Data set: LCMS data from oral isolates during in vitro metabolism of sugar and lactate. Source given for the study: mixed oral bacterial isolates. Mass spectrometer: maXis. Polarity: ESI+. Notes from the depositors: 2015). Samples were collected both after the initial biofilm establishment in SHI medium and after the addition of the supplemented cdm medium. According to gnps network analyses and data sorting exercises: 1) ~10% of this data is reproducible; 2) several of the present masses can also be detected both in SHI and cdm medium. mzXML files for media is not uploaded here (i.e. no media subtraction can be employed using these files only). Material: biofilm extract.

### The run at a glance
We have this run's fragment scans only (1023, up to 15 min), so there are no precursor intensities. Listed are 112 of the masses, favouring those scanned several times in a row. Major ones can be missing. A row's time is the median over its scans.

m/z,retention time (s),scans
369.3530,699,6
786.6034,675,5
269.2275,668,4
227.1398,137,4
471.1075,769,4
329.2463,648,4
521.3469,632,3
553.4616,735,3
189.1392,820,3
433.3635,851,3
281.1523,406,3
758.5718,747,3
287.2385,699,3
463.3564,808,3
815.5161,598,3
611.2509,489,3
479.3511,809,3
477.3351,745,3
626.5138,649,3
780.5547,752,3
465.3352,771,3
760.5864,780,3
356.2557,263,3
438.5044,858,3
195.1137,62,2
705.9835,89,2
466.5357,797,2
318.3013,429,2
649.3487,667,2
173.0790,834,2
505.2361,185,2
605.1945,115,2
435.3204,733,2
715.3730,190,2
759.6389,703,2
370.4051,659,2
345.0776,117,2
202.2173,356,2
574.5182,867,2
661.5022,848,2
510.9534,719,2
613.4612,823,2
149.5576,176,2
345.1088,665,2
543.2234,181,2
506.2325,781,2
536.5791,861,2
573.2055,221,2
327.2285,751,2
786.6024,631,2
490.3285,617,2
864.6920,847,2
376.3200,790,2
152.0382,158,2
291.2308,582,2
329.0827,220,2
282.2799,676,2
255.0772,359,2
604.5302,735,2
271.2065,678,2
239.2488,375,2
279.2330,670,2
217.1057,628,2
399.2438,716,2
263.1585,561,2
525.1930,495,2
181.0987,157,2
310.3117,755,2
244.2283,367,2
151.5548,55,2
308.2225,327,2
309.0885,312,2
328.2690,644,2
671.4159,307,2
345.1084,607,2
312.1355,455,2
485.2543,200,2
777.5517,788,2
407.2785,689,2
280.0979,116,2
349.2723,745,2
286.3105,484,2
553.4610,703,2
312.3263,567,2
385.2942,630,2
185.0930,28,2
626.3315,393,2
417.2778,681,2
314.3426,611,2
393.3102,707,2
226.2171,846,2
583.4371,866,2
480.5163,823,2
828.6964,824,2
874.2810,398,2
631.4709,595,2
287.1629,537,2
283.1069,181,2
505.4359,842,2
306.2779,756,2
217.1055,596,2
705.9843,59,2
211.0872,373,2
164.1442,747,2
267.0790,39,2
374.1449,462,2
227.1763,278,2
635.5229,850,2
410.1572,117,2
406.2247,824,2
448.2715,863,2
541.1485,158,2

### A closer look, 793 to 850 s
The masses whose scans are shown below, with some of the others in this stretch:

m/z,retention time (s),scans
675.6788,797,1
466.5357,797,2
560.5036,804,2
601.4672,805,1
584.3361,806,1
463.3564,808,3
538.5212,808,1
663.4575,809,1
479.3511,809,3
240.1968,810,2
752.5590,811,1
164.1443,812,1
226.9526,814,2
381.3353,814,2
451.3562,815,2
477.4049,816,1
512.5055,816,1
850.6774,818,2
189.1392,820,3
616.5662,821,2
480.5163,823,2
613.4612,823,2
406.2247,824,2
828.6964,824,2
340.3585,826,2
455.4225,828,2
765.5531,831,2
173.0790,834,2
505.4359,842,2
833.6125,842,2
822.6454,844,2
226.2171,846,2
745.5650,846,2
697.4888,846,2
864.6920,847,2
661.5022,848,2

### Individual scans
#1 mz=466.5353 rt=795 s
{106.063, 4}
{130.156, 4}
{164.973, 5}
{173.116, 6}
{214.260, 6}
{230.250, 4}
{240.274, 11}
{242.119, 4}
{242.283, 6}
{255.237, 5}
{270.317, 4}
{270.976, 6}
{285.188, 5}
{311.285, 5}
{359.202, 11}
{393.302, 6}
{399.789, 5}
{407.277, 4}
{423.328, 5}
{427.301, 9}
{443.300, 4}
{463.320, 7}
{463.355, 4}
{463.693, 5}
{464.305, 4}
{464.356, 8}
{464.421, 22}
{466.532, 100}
Ion formula probably C32H68N+. A better scan would help confirm this.

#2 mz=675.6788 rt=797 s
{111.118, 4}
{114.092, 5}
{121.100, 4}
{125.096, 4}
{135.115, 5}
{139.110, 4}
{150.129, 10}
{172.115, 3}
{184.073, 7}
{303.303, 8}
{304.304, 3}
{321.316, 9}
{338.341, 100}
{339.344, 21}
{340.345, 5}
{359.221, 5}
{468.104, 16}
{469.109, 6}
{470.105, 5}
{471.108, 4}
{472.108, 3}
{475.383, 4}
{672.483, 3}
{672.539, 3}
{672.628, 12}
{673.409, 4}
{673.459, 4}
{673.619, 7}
Ion formula C44H87N2O2+; adduct and structure open. A better scan would help confirm this. Confidence 0.97.
Assigned peaks: 111.118 = C8H15+; 114.092 = C6H12NO+; 135.115 = C10H15+; 150.129 = C10H16N+; 321.316 = C22H41O+; 338.341 = C22H44NO+

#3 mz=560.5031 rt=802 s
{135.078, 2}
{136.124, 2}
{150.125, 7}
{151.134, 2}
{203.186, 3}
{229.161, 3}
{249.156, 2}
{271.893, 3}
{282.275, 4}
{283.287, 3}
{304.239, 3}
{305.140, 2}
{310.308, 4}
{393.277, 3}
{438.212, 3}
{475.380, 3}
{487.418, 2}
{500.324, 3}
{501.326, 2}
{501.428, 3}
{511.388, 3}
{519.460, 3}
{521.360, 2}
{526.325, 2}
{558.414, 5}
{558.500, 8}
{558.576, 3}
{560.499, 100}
Ion formula C34H67NNaO3+; adduct and structure open. Another ion of the same compound would help confirm this.

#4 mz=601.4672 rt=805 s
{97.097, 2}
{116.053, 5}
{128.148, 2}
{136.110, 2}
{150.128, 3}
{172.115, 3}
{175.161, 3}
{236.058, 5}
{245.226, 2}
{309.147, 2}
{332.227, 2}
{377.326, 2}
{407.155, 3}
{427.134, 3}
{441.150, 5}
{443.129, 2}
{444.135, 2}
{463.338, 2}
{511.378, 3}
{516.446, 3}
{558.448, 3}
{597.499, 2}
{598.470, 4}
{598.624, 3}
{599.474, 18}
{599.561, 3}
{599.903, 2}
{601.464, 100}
Low-mass fragments fit 150.128 C10H16N+. No formula scored well. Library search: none.

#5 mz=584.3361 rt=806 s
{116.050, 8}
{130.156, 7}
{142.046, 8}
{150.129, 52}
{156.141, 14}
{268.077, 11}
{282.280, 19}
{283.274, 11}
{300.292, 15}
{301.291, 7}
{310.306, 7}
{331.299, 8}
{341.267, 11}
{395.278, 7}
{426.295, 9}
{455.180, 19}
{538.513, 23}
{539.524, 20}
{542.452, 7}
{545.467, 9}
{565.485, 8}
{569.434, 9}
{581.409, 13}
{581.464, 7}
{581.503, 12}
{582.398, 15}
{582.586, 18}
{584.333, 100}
Low-mass fragments fit 150.129 C10H16N+. No formula scored well. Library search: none.

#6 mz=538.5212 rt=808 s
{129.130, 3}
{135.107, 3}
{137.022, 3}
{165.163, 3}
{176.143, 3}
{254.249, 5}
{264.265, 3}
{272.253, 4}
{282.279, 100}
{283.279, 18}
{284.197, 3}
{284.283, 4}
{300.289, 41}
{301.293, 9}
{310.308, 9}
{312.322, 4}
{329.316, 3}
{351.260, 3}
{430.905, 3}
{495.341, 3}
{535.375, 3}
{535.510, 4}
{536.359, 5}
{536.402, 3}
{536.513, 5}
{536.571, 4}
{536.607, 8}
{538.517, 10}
Ion formula C34H68NO3+; adduct and structure open. A better scan would help confirm this. Confidence 0.96.
Assigned peaks: 254.249 = C16H32NO+; 282.279 = C18H36NO+; 300.289 = C18H38NO2+; 310.308 = C20H40NO+; 538.517 = C34H68NO3+ (precursor)

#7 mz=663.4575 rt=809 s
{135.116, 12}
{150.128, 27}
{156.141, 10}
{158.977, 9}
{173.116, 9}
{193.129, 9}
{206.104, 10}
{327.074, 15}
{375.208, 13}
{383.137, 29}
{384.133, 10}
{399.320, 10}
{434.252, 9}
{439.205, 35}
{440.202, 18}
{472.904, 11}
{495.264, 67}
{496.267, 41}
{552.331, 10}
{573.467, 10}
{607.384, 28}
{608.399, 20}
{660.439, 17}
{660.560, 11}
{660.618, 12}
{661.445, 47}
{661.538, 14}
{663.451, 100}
Tentatively Tris(2,4-di-tert-butylphenyl)phosphate, CC(C)(C)c1ccc(OP(=O)(Oc2ccc(C(C)(C)C)cc2C(C)(C)C)Oc2ccc(C(C)(C)C)cc2C(C)(C)C)c(C(C)(C)C)c1 (C42H63O4P, [M+H]+). Confidence 0.54. Likely class: Organic phosphoric acids and derivatives.
Possible structures for C42H63O4P [M+H]+ (probability): Tris(2,4-di-tert-butylphenyl)phosphate, CC(C)(C)c1ccc(OP(=O)(Oc2ccc(C(C)(C)C)cc2C(C)(C)C)Oc2ccc(C(C)(C)C)cc2C(C)(C)C)c(C(C)(C)C)c1 (0.54); CC(C)(C)c1cc(OP(=O)(Oc2ccc(C(C)(C)C)cc2C(C)(C)C)Oc2ccc(C(C)(C)C)cc2C(C)(C)C)cc(C(C)(C)C)c1 (0.05); something else (0.41)
Assigned peaks: 135.116 = C10H15+; 327.074 = C18H16O4P+; 375.208 = C22H32O3P+; 383.137 = C22H24O4P+; 439.205 = C26H32O4P+; 495.264 = C30H40O4P+ (loss of C12H24); 607.384 = C38H56O4P+ (loss of C4H8); 663.451 = C42H64O4P+ (precursor)

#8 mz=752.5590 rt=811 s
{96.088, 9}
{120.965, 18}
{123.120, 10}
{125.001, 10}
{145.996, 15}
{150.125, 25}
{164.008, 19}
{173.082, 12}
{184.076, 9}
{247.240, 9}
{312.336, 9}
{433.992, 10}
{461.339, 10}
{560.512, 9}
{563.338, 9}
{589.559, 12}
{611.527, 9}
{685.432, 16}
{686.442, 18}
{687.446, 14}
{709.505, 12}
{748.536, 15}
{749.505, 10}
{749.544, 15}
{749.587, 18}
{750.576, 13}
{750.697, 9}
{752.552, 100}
Ion formula probably C41H80NNaO7P+.

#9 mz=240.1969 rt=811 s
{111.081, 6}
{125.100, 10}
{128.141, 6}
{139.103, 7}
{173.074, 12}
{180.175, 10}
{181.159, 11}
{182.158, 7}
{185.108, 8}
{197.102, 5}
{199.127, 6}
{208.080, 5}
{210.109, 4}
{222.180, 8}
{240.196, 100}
Ion formula probably C14H26NO2+. A better scan would help confirm this.

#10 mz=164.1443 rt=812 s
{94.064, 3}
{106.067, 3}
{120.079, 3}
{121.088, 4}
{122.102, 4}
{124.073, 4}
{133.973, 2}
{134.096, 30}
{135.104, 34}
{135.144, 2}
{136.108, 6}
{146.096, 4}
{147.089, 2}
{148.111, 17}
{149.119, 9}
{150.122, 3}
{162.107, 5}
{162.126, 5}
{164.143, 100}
Ion C11H18N+, likely [M+H]+ of C11H17N; structure open. Confidence 0.77.
Assigned peaks: 94.064 = C6H8N+ (loss of C5H10); 120.079 = C8H10N+ (loss of C3H8); 134.096 = C9H12N+ (loss of C2H6); 148.111 = C10H14N+ (loss of CH4); 164.143 = C11H18N+ (precursor)

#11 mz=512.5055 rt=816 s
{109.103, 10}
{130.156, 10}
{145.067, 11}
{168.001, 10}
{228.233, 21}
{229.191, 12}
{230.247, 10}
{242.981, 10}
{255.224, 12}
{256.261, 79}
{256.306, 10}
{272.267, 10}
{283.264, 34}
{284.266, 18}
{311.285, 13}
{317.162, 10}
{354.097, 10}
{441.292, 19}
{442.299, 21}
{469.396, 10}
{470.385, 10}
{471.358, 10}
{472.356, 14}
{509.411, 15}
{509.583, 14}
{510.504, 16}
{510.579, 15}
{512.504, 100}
Ion formula probably C32H66NO3+.

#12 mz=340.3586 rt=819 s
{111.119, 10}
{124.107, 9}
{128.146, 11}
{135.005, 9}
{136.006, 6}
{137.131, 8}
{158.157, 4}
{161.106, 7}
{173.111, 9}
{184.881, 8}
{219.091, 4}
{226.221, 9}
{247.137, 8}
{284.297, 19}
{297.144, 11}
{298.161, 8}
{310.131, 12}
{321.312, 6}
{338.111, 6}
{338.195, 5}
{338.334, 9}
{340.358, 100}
Ion formula C22H46NO+; adduct and structure open. A better scan would help confirm this.

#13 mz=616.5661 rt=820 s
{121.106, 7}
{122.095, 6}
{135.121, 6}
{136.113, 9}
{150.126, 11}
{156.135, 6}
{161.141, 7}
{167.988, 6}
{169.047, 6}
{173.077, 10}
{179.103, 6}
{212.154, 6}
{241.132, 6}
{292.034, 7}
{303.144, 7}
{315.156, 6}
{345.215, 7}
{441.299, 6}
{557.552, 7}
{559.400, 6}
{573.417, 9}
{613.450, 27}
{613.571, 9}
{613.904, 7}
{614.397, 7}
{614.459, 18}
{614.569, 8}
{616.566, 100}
Low-mass fragments fit 136.113 C9H14N+. No formula scored well. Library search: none.

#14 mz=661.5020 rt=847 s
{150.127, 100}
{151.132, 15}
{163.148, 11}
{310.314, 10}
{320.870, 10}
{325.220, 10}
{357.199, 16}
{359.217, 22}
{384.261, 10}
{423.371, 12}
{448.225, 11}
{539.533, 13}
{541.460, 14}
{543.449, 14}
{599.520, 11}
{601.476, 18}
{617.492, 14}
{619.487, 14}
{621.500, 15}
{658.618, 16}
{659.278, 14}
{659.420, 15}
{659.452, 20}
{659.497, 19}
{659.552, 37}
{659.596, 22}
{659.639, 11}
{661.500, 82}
Losses from the precursor: C2H2O to 619.487, C2H4O2 to 601.476. Low-mass fragments fit 163.148 C12H19+. No formula scored well. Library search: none.

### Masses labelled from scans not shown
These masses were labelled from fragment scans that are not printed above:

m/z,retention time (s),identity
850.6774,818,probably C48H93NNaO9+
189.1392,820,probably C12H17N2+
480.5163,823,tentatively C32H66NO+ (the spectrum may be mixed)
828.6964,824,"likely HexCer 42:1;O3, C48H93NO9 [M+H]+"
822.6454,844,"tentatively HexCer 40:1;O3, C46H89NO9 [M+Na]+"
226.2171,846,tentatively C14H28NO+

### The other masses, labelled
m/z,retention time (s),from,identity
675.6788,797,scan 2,probably C44H87N2O2+
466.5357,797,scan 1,tentatively C32H68N+
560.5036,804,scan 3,probably C34H67NNaO3+
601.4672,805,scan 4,unknown
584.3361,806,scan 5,unknown
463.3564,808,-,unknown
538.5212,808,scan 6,probably C34H68NO3+
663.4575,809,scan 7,"tentatively Tris(2,4-di-tert-butylphenyl)phosphate, C42H63O4P [M+H]+, usually a lab contaminant"
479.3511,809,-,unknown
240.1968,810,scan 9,tentatively C14H26NO2+
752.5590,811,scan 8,tentatively C41H80NNaO7P+
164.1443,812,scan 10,probably C11H17N [M+H]+
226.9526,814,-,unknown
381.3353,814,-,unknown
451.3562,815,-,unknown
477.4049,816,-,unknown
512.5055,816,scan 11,tentatively C32H66NO3+
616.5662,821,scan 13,unknown
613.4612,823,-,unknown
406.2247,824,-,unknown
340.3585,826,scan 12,probably C22H46NO+
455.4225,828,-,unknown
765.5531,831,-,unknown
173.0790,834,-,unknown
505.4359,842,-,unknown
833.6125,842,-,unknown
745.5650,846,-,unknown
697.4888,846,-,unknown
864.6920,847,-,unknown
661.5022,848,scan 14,unknown